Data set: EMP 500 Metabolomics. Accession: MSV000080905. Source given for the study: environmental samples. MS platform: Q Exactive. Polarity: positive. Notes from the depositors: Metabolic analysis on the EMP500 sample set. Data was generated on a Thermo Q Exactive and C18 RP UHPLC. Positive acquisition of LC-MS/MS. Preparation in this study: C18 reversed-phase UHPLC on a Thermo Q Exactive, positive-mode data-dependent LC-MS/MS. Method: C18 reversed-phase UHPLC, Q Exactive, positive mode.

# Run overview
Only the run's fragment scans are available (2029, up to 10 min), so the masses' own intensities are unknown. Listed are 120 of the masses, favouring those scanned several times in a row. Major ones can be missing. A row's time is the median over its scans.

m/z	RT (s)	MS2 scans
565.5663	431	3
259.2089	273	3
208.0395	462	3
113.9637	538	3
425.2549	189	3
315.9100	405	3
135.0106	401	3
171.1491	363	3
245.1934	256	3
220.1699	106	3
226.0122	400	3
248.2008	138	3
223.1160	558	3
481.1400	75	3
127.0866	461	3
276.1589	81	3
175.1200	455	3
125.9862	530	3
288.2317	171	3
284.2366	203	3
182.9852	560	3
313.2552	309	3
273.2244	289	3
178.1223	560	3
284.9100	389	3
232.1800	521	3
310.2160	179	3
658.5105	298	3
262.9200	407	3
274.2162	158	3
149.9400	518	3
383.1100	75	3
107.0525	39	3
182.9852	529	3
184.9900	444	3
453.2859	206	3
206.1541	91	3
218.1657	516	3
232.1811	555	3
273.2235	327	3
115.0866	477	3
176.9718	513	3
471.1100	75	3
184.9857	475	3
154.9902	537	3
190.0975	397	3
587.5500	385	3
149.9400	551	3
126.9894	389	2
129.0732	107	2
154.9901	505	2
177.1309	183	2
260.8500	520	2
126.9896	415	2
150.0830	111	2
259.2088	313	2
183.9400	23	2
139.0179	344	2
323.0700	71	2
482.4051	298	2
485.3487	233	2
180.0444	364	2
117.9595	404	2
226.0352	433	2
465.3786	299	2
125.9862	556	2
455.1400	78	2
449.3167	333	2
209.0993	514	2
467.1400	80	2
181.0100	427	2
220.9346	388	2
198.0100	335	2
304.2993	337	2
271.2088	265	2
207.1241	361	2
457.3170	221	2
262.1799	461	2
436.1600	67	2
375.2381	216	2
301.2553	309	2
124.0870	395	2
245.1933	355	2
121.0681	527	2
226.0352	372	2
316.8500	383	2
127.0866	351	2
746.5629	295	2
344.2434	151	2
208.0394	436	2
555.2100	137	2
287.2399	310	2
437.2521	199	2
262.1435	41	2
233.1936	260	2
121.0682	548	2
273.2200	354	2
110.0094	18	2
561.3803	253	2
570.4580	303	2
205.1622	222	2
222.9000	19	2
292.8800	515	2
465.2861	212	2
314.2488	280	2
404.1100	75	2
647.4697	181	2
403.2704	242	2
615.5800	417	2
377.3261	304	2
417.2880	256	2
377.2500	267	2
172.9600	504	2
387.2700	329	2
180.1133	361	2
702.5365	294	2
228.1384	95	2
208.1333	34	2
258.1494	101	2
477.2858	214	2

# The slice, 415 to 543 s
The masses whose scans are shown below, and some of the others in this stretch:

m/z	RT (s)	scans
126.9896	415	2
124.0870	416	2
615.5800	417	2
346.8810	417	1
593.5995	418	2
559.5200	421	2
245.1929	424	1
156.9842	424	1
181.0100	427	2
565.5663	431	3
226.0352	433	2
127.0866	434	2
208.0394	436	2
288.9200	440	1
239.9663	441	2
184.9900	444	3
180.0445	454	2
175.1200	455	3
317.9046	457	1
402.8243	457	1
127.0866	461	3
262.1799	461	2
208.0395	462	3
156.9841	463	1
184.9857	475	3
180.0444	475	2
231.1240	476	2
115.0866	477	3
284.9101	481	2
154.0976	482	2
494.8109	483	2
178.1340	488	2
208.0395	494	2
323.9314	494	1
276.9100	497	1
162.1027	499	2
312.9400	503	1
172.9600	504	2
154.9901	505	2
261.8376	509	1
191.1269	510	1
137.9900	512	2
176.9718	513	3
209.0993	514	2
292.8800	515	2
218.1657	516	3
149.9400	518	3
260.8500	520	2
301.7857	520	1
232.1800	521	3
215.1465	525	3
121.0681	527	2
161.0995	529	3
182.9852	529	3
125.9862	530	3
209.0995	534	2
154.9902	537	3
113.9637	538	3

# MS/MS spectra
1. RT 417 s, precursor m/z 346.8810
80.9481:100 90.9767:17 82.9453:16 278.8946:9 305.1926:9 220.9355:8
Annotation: Reads as inorganic or metal-containing ion. Estimated probability 0.80.

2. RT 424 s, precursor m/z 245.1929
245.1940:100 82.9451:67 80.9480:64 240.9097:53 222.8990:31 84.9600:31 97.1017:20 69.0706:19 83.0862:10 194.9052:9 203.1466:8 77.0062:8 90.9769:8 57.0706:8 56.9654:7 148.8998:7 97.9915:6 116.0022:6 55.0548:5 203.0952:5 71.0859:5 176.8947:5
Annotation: Neutral losses: C3H6 to 203.1466. Low-mass fragments fit 97.1017 C7H13+, 83.0862 C6H11+, 71.0859 C5H11+, 69.0706 C5H9+, 57.0706 C4H9+, 55.0548 C4H7+.

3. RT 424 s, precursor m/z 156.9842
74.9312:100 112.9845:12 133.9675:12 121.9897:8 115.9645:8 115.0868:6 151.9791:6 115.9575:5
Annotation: Reads as inorganic or metal-containing ion. Estimated probability 0.80.

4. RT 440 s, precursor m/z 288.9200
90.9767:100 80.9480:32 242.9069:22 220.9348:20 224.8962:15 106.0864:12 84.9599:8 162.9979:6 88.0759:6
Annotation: Reads as inorganic or metal-containing ion. Estimated probability 0.80.

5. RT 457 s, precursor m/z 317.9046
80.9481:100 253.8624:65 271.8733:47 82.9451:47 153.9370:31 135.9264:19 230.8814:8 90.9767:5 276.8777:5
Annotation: Reads as inorganic or metal-containing ion. Estimated probability 0.80.

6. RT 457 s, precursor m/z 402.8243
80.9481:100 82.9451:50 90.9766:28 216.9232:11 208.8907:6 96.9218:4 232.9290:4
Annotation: Reads as inorganic or metal-containing ion. Estimated probability 0.80.

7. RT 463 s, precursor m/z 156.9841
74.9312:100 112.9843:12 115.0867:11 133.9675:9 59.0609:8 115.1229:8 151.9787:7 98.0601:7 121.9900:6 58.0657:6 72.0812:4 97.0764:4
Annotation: Reads as inorganic or metal-containing ion. Estimated probability 0.80.

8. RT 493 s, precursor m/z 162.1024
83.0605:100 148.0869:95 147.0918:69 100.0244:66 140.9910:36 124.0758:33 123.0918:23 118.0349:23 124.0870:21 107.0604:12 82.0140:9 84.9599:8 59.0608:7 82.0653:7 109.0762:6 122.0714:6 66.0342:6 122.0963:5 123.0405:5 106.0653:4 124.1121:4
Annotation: Ion formula C9H12N3+; adduct and structure open. Estimated probability 0.97.
Peak formulas, by exact mass:
- 148.0869: C8H10N3+
- 124.0870: C6H10N3+
- 123.0918: C7H11N2+
- 122.0963: C8H12N+
- 122.0714: C6H8N3+
- 109.0762: C6H9N2+
- 107.0604: C6H7N2+
- 106.0653: C7H8N+
- 83.0605: C4H7N2+
- 82.0653: C5H8N+
- 66.0342: C4H4N+
- 59.0608: C2H7N2+

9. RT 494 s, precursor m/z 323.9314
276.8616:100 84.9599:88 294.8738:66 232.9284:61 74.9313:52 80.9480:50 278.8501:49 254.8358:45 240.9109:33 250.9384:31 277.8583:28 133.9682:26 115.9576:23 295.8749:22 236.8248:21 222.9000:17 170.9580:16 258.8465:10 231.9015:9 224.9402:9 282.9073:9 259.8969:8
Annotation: Reads as inorganic or metal-containing ion. Estimated probability 0.65.

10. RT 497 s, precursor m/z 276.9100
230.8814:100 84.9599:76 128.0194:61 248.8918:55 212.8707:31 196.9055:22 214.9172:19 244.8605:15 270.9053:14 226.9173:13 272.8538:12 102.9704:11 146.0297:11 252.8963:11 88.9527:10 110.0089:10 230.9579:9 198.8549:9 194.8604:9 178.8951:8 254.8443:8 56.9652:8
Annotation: Reads as inorganic or metal-containing ion. Estimated probability 0.65.

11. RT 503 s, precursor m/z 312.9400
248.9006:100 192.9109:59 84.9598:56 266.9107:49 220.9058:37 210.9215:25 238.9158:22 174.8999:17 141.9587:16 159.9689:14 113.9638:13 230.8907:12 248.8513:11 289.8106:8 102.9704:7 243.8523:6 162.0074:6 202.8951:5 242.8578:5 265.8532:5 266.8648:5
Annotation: Reads as inorganic or metal-containing ion. Estimated probability 0.80.

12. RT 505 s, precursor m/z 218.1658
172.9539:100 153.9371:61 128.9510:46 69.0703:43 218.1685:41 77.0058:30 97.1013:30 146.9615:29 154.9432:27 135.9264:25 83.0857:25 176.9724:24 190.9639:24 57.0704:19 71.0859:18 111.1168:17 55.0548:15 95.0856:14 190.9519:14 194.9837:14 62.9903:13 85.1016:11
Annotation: Low-mass fragments fit 111.1168 C8H15+, 97.1013 C7H13+, 95.0856 C7H11+, 85.1016 C6H13+, 83.0857 C6H11+, 71.0859 C5H11+, 69.0703 C5H9+, 57.0704 C4H9+, 55.0548 C4H7+.

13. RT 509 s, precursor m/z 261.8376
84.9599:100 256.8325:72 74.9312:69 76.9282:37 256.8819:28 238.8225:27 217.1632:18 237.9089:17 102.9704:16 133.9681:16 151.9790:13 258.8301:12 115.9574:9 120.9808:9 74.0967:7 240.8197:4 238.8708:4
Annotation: Reads as inorganic or metal-containing ion. Estimated probability 0.80.

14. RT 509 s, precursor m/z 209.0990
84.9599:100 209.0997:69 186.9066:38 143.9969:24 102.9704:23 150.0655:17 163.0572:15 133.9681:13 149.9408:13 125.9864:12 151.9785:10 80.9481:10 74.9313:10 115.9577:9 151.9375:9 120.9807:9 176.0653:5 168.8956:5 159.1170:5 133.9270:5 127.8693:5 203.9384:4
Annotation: Ion formula probably C12H17OS+. The call may need more than this one scan. Some main peaks are unassigned, so the spectrum may be mixed.

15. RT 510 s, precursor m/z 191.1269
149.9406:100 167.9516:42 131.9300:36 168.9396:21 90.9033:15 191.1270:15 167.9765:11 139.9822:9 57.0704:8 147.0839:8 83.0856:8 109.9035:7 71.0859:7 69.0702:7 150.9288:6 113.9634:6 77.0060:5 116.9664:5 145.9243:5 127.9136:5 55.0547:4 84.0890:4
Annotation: Low-mass fragments fit 83.0856 C6H11+, 71.0859 C5H11+, 69.0702 C5H9+, 57.0704 C4H9+.

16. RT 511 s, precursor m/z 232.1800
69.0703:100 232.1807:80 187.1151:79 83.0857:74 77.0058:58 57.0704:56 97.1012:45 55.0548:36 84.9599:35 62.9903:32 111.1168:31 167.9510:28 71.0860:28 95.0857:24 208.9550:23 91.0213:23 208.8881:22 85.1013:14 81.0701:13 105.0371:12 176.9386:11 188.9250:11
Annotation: Low-mass fragments fit 111.1168 C8H15+, 97.1012 C7H13+, 95.0857 C7H11+, 85.1013 C6H13+, 83.0857 C6H11+, 81.0701 C6H9+, 71.0860 C5H11+, 69.0703 C5H9+, 57.0704 C4H9+, 55.0548 C4H7+.

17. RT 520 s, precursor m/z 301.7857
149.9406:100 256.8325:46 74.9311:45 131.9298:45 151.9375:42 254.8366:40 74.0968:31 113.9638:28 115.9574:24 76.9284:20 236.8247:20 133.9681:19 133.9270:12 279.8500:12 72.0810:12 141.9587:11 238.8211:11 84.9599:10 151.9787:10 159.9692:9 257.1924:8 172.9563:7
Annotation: Reads as inorganic or metal-containing ion. Estimated probability 0.80.

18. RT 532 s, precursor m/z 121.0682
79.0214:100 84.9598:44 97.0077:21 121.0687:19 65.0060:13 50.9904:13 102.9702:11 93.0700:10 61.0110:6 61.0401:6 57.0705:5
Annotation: Likely formula C5H12OS ([M+H]+, ion C5H13OS+). Estimated probability 0.95.
Peak formulas, by exact mass:
- 121.0687: precursor
- 79.0214: C2H7OS+
- 65.0060: CH5OS+
- 61.0110: C2H5S+
- 57.0705: C4H9+
- 50.9904: H3OS+

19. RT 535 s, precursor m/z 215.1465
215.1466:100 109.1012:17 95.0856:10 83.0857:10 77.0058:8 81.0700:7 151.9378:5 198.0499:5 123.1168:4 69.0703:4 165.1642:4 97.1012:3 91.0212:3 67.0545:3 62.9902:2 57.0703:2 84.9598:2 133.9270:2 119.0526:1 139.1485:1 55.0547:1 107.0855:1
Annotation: Ion formula probably C12H23OS+. Estimated probability 0.65.
Peak formulas, by exact mass:
- 215.1466: precursor
- 165.1642: C12H21+
- 139.1485: C10H19+
- 123.1168: C9H15+
- 119.0526: C5H11OS+
- 109.1012: C8H13+
- 107.0855: C8H11+
- 97.1012: C7H13+
- 95.0856: C7H11+
- 91.0212: C3H7OS+
- 83.0857: C6H11+
- 81.0700: C6H9+
- 77.0058: C2H5OS+
- 69.0703: C5H9+
- 67.0545: C5H7+
- 62.9902: CH3OS+
- 57.0703: C4H9+
- 55.0547: C4H7+

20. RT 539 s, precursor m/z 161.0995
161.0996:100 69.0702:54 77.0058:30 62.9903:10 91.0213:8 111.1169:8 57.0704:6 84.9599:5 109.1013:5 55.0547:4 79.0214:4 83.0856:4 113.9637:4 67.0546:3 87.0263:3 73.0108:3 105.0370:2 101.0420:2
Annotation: Likely formula C8H16OS ([M+H]+, ion C8H17OS+). Estimated probability 0.85.
Peak formulas, by exact mass:
- 161.0996: precursor
- 111.1169: C8H15+
- 109.1013: C8H13+
- 105.0370: C4H9OS+
- 101.0420: C5H9S+
- 91.0213: C3H7OS+
- 87.0263: C4H7S+
- 83.0856: C6H11+
- 79.0214: C2H7OS+
- 77.0058: C2H5OS+
- 73.0108: C3H5S+
- 69.0702: C5H9+
- 67.0546: C5H7+
- 62.9903: CH3OS+
- 57.0704: C4H9+
- 55.0547: C4H7+
Possible structures for C8H16OS [M+H]+ (probability):
- 1-sulfinyloctane, CCCCCCCC=S=O 22%
- 3-butyl-1-oxido-2,3,4,5-tetrahydrothiophen-1-ium, CCCCC1CC[S+]([O-])C1 4%
- 2,4,6-trimethylthiane 1-oxide, CC1CC(C)S(=O)C(C)C1 4%
- other 70%

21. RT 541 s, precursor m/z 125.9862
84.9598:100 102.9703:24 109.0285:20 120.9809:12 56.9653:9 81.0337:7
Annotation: Likely calcium adduct ion: CaC3H4NO2+. Estimated probability 0.65.

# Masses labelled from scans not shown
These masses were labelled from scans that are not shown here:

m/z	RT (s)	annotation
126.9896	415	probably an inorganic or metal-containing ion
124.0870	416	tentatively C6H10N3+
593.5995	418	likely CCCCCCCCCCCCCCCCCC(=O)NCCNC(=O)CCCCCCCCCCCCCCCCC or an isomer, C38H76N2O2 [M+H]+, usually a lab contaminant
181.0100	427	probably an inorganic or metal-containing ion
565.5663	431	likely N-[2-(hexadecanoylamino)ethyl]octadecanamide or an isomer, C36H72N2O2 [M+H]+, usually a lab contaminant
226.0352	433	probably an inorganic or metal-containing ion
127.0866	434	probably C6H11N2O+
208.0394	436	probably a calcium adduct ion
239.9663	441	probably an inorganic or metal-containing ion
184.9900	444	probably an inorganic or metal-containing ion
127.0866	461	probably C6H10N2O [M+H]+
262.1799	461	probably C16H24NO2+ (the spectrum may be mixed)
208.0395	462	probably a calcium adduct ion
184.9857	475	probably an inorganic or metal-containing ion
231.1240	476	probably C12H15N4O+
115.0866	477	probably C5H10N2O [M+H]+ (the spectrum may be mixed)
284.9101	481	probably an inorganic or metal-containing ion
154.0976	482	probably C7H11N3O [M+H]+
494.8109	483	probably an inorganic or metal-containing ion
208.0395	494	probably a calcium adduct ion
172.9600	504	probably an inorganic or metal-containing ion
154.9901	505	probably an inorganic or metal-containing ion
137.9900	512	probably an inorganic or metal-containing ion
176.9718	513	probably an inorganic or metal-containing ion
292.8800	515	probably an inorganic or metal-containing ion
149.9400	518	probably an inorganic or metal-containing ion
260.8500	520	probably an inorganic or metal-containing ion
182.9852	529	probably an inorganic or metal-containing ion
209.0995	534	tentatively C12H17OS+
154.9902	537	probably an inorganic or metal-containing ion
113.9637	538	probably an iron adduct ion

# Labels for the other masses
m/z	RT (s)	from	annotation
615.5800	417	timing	probably [M+Na]+ of the molecule that gives 593.5995 (C38H76N2O2), usually a lab contaminant
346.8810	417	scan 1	probably an inorganic or metal-containing ion
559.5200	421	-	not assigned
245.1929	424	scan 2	not assigned
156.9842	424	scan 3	probably an inorganic or metal-containing ion
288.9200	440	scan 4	probably an inorganic or metal-containing ion
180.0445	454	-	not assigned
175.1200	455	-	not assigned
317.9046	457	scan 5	probably an inorganic or metal-containing ion
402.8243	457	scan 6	probably an inorganic or metal-containing ion
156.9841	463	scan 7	probably an inorganic or metal-containing ion
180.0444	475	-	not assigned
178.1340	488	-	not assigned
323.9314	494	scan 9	probably an inorganic or metal-containing ion
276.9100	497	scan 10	probably an inorganic or metal-containing ion
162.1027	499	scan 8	C9H12N3+
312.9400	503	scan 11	probably an inorganic or metal-containing ion
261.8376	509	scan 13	probably an inorganic or metal-containing ion
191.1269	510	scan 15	not assigned
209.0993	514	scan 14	tentatively C12H17OS+ (the spectrum may be mixed)
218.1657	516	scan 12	not assigned
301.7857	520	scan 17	probably an inorganic or metal-containing ion
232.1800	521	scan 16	not assigned
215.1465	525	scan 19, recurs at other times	tentatively C12H23OS+ (perhaps background, or a peak's tail)
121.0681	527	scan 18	probably C5H12OS [M+H]+
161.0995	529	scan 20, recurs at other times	probably C8H16OS [M+H]+ (perhaps background, or a peak's tail)
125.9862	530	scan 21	probably a calcium adduct ion

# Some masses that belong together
- At 418 s, 2 masses probably come from one molecule, likely CCCCCCCCCCCCCCCCCC(=O)NCCNC(=O)CCCCCCCCCCCCCCCCC or an isomer (C38H76N2O2), usually a lab contaminant: 593.5995 [M+H]+ and 615.5800 [M+Na]+.